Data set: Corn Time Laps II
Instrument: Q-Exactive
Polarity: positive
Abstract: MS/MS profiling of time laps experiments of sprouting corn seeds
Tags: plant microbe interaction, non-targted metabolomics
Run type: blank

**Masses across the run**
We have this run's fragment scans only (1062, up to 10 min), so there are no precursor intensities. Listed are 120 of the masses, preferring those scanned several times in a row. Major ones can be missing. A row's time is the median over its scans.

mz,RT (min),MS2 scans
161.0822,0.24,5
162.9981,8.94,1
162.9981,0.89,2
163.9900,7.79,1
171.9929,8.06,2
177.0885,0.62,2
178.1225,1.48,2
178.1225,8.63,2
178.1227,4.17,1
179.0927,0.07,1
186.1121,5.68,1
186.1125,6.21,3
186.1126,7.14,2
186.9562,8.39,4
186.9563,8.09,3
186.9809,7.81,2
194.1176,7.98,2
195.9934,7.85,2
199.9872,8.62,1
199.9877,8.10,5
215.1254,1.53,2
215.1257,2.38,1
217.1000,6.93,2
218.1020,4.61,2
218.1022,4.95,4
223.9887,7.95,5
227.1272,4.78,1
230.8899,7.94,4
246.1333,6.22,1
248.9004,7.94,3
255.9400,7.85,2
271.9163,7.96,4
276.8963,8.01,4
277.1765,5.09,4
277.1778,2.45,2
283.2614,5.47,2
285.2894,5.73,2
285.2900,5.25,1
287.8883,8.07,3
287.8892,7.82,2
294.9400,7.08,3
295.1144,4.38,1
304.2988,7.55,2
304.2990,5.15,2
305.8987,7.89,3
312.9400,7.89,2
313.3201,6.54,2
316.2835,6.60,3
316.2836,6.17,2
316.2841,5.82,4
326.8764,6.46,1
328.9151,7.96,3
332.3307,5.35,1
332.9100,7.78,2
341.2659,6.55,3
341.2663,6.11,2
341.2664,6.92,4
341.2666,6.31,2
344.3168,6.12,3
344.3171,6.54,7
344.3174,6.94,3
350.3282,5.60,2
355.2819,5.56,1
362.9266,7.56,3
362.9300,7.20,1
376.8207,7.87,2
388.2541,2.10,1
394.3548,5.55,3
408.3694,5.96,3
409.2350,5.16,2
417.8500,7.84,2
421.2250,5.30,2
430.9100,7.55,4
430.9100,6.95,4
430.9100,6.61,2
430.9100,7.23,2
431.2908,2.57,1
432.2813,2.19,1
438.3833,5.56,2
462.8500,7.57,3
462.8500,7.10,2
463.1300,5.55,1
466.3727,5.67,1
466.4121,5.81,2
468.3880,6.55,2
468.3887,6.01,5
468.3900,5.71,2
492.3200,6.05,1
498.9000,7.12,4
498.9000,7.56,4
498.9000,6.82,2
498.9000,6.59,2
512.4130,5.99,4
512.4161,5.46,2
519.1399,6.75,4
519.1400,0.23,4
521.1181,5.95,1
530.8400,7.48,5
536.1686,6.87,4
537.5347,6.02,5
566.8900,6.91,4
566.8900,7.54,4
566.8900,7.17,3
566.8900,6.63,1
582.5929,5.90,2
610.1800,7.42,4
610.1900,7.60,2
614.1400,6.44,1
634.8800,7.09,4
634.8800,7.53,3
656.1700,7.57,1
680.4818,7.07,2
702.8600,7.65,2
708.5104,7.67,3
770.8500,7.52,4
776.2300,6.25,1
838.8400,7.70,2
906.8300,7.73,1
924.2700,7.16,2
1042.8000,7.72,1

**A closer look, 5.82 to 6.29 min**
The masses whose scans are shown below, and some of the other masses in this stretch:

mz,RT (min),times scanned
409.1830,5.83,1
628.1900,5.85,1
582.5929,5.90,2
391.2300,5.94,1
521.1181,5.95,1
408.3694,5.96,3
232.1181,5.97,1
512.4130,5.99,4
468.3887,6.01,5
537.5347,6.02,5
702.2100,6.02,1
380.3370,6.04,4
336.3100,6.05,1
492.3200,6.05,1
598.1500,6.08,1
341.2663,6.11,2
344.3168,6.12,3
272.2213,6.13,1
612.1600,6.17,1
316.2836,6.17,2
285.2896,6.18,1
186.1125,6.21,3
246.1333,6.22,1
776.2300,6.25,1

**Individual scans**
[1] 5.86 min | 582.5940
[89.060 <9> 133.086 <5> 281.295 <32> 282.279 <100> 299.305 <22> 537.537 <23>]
[M+NH4]+ of C36H72N2O2; a weak lead is N-[2-(hexadecanoylamino)ethyl]octadecanamide, CCCCCCCCCCCCCCCCCC(=O)NCCNC(=O)CCCCCCCCCCCCCCC or something close to it. (p = 0.64).
Peak formulas, by exact mass:
281.295: C18H37N2+
282.279: C18H36NO+
299.305: C18H39N2O+
537.537: C34H69N2O2+ loss of C2H7N

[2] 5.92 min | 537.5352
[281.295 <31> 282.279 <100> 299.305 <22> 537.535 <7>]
[M+H]+ of C34H68N2O2; probably N-[2-(hexadecanoylamino)ethyl]hexadecanamide, CCCCCCCCCCCCCCCC(=O)NCCNC(=O)CCCCCCCCCCCCCCC or a near isomer. (p = 0.73). Likely class: Fatty Acyls.
Peak formulas, by exact mass:
281.295: C18H37N2+
282.279: C18H36NO+
299.305: C18H39N2O+
537.535: C34H69N2O2+ (precursor)

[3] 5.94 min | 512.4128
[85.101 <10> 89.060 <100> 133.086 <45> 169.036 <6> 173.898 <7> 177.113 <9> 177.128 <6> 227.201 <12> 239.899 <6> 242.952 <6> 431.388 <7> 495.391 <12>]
Ion C26H58NO8+, likely [M+NH4]+ of C26H54O8; structure open. (p = 0.90). Likely class: Organooxygen compounds.
Peak formulas, by exact mass:
85.101: C6H13+
89.060: C4H9O2+
133.086: C6H13O3+
177.113: C8H17O4+
177.128: C12H17O+
227.201: C14H27O2+
495.391: C26H55O8+ loss of NH3

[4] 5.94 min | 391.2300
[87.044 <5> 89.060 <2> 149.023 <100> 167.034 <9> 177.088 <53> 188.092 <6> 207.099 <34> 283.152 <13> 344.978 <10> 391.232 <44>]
Likely Hexa(methoxymethyl)melamine, COCN(COC)c1nc(N(COC)COC)nc(N(COC)COC)n1 (C15H30N6O6, [M+H]+). (p = 0.78). Likely class: Organonitrogen compounds.
Chance of each structure for C15H30N6O6 [M+H]+:
Hexa(methoxymethyl)melamine, COCN(COC)c1nc(N(COC)COC)nc(N(COC)COC)n1 (0.78)
not listed (0.22)
Peak formulas, by exact mass:
87.044: C4H7O2+
149.023: C8H5O3+
188.092: C8H14NO4+
283.152: C13H21N3O4+•
391.232: C15H31N6O6+ (precursor)

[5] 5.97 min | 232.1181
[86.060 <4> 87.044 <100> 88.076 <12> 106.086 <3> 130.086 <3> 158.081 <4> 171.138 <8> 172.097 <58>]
Ion C10H18NO5+, likely [M+H]+ of C10H17NO5; structure open. (p = 0.97). Likely class: Carboxylic acids and derivatives.
Chance of each structure for C10H17NO5 [M+H]+:
2-[acetyl(2-acetyloxyethyl)amino]ethyl acetate, CC(=O)OCCN(CCOC(C)=O)C(C)=O (0.32)
not listed (0.68)
Peak formulas, by exact mass:
87.044: C4H7O2+
88.076: C4H10NO+
158.081: C7H12NO3+ loss of C3H6O2
172.097: C8H14NO3+ loss of C2H4O2

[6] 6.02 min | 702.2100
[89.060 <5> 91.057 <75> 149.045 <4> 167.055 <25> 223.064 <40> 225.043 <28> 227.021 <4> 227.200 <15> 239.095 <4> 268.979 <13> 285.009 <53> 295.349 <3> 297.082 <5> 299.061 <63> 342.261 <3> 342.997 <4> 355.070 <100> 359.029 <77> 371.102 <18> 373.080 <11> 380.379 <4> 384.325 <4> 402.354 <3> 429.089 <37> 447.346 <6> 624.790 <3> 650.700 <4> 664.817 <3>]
Likely siloxane background ion. (p = 0.95)

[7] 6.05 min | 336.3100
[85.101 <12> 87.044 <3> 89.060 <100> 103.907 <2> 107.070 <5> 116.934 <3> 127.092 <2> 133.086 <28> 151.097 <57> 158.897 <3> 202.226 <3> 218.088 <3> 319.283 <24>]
[M+NH4]+ of C18H38O4; probably Triethylene Glycol Monododecyl Ether, CCCCCCCCCCCCOCCOCCOCCO or a near isomer. (p = 0.72). Likely class: Organooxygen compounds.
Peak formulas, by exact mass:
85.101: C6H13+
107.070: C4H11O3+
151.097: C6H15O4+
319.283: C18H39O4+ loss of NH3

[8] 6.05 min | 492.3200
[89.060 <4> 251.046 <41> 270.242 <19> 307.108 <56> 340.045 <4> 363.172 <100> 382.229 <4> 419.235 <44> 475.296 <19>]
Tentatively bis(2,4-ditert-butylphenyl) hydrogen phosphate, CC(C)(C)c1ccc(OP(=O)(O)Oc2ccc(C(C)(C)C)cc2C(C)(C)C)c(C(C)(C)C)c1 (C28H43O4P, [M+NH4]+). (p = 0.63). Likely class: Organic phosphoric acids and derivatives.
Chance of each structure for C28H43O4P [M+NH4]+:
bis(2,4-ditert-butylphenyl) hydrogen phosphate, CC(C)(C)c1ccc(OP(=O)(O)Oc2ccc(C(C)(C)C)cc2C(C)(C)C)c(C(C)(C)C)c1 (0.63)
bis(2,6-ditert-butylphenyl) hydrogen phosphate, CC(C)(C)c1cccc(C(C)(C)C)c1OP(=O)(O)Oc1c(C(C)(C)C)cccc1C(C)(C)C (0.04)
bis(3,5-ditert-butylphenyl) hydrogen phosphate, CC(C)(C)c1cc(OP(=O)(O)Oc2cc(C(C)(C)C)cc(C(C)(C)C)c2)cc(C(C)(C)C)c1 (0.03)
not listed (0.30)
Peak formulas, by exact mass:
251.046: C12H12O4P+
307.108: C16H20O4P+
363.172: C20H28O4P+
419.235: C24H36O4P+ loss of C4H11N
475.296: C28H44O4P+ loss of NH3

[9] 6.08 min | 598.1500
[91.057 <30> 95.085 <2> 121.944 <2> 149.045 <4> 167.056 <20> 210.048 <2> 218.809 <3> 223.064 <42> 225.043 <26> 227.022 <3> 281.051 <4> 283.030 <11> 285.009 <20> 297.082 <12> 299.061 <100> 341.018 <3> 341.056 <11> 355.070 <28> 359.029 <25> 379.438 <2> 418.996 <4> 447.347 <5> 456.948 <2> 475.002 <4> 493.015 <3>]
Likely siloxane background ion. (p = 0.95)

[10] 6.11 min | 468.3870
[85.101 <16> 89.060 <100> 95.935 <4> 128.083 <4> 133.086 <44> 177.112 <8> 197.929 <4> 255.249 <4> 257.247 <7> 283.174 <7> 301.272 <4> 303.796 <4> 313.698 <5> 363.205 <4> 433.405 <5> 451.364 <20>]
Ion C24H54NO7+, likely [M+NH4]+ of C24H50O7; structure open. (p = 0.80). Likely class: Organooxygen compounds.
Chance of each structure for C24H50O7 [M+NH4]+:
Hexaethylene glycol monododecyl ether, CCCCCCCCCCCCOCCOCCOCCOCCOCCOCCO (0.38)
CCCCCCCCCCC(C)OCCOCCOCCOCCOCCOCCO (in silico) (0.05)
not listed (0.57)
Peak formulas, by exact mass:
85.101: C6H13+
257.247: C16H33O2+
283.174: C12H27O7+
451.364: C24H51O7+ loss of NH3

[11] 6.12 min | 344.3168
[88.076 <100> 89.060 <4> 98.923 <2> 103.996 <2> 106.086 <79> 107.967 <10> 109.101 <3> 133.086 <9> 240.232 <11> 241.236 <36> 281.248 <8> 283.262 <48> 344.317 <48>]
[M+H]+ of C20H41NO3; probably N,N-bis(2-hydroxyethyl)hexadecanamide, CCCCCCCCCCCCCCCC(=O)N(CCO)CCO or a near isomer. (p = 0.72). Likely class: Fatty Acyls.
Peak formulas, by exact mass:
88.076: C4H10NO+
106.086: C4H12NO2+
240.232: C15H30NO+
281.248: C18H33O2+
283.262: C18H35O2+ loss of C2H7NO
344.317: C20H42NO3+ (precursor)

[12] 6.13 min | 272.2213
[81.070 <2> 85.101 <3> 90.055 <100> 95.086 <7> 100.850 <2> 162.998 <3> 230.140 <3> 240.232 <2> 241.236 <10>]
Level 2: C15H29NO3 | [M+H]+ | CCCCCCCCCCCC(=O)NC(C)C(=O)O Branching and double-bond position are not determined by this spectrum.
Peak formulas, by exact mass:
85.101: C6H13+
90.055: C3H8NO2+
95.086: C7H11+

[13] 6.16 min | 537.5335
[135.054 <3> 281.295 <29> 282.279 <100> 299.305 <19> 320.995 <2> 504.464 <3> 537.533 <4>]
[M+H]+ of C34H68N2O2; probably N-[2-(hexadecanoylamino)ethyl]hexadecanamide, CCCCCCCCCCCCCCCC(=O)NCCNC(=O)CCCCCCCCCCCCCCC or a near isomer. (p = 0.73). Likely class: Fatty Acyls.
Peak formulas, by exact mass:
281.295: C18H37N2+
282.279: C18H36NO+
299.305: C18H39N2O+
537.533: C34H69N2O2+ (precursor)

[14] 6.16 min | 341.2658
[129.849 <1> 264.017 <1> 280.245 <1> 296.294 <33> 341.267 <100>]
Ion formula C18H38NaO4+; adduct and structure open. Another ion of the same compound would help confirm this.

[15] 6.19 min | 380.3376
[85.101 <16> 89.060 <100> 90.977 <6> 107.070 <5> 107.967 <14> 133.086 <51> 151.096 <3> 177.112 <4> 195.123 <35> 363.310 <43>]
[M+NH4]+ of C20H42O5; probably 3,6,9,12-Tetraoxatetracosan-1-ol, CCCCCCCCCCCCOCCOCCOCCOCCO or a near isomer. (p = 0.82). Likely class: Organooxygen compounds.
Peak formulas, by exact mass:
85.101: C6H13+
107.070: C4H11O3+
195.123: C8H19O5+
363.310: C20H43O5+ loss of NH3

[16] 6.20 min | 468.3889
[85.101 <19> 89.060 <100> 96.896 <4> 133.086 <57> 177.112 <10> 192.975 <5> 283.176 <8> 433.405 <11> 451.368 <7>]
Ion C24H54NO7+, likely [M+NH4]+ of C24H50O7; structure open. (p = 0.82). Likely class: Organooxygen compounds.
Chance of each structure for C24H50O7 [M+NH4]+:
Hexaethylene glycol monododecyl ether, CCCCCCCCCCCCOCCOCCOCCOCCOCCOCCO (0.38)
CCCCCCCCCCC(C)OCCOCCOCCOCCOCCOCCO (in silico) (0.05)
not listed (0.57)
Peak formulas, by exact mass:
85.101: C6H13+
283.176: C12H27O7+

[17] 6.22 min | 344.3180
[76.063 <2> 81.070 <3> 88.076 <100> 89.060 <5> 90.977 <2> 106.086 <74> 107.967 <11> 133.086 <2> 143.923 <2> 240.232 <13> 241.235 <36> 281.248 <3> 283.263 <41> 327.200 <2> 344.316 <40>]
[M+H]+ of C20H41NO3; probably N,N-bis(2-hydroxyethyl)hexadecanamide, CCCCCCCCCCCCCCCC(=O)N(CCO)CCO or a near isomer. (p = 0.72). Likely class: Fatty Acyls.
Peak formulas, by exact mass:
88.076: C4H10NO+
106.086: C4H12NO2+
240.232: C15H30NO+
283.263: C18H35O2+ loss of C2H7NO
344.316: C20H42NO3+ (precursor)

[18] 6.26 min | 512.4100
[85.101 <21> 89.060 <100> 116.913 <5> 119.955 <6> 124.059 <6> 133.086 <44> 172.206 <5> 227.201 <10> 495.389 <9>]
Best ion formula, uncertain: C33H54NO3+. (p = 0.75).
Chance of each structure for C33H50O3 [M+NH4]+:
CC(=O)OC1C(C)=C(CC=C(C)CCCC(C)CCCC(C)CCCC(C)C)C(=O)c2ccccc21 (0.13)
not listed (0.87)
Peak formulas, by exact mass:
85.101: C6H13+
172.206: C11H26N+
227.201: C14H27O2+

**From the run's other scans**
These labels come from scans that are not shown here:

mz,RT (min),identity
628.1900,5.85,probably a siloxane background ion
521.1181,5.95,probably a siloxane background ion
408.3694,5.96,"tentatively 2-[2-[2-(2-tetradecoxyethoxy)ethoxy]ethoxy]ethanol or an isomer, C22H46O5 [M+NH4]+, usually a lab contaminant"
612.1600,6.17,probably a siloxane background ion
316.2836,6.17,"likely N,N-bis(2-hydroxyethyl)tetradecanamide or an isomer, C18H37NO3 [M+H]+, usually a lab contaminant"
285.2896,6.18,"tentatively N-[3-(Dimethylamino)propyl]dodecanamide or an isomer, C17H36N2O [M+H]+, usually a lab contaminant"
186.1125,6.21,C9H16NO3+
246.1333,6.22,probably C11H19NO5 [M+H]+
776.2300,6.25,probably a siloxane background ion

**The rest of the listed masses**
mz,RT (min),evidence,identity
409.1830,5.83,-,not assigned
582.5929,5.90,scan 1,"tentatively N-[2-(hexadecanoylamino)ethyl]octadecanamide or an isomer, C36H72N2O2 [M+NH4]+, usually a lab contaminant"
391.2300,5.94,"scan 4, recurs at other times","likely Hexa(methoxymethyl)melamine, C15H30N6O6 [M+H]+, usually a lab contaminant (perhaps background, or a peak's tail)"
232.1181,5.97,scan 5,probably C10H17NO5 [M+H]+
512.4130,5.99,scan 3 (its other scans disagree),probably C26H54O8 [M+NH4]+
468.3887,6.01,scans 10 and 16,probably C24H50O7 [M+NH4]+
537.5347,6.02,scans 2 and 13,"likely N-[2-(hexadecanoylamino)ethyl]hexadecanamide or an isomer, C34H68N2O2 [M+H]+, usually a lab contaminant"
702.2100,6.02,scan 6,probably a siloxane background ion
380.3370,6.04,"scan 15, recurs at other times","likely 3,6,9,12-Tetraoxatetracosan-1-ol or an isomer, C20H42O5 [M+NH4]+, usually a lab contaminant (perhaps background, or a peak's tail)"
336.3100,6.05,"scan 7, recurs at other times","likely Triethylene Glycol Monododecyl Ether or an isomer, C18H38O4 [M+NH4]+, usually a lab contaminant (perhaps background, or a peak's tail)"
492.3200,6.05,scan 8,"tentatively bis(2,4-ditert-butylphenyl) hydrogen phosphate, C28H43O4P [M+NH4]+, usually a lab contaminant"
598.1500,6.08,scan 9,probably a siloxane background ion
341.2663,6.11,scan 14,probably C18H38NaO4+
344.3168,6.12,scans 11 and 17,"likely N,N-bis(2-hydroxyethyl)hexadecanamide or an isomer, C20H41NO3 [M+H]+, usually a lab contaminant"
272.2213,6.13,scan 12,"putatively CCCCCCCCCCCC(=O)NC(C)C(=O)O or an isomer, C15H29NO3 [M+H]+"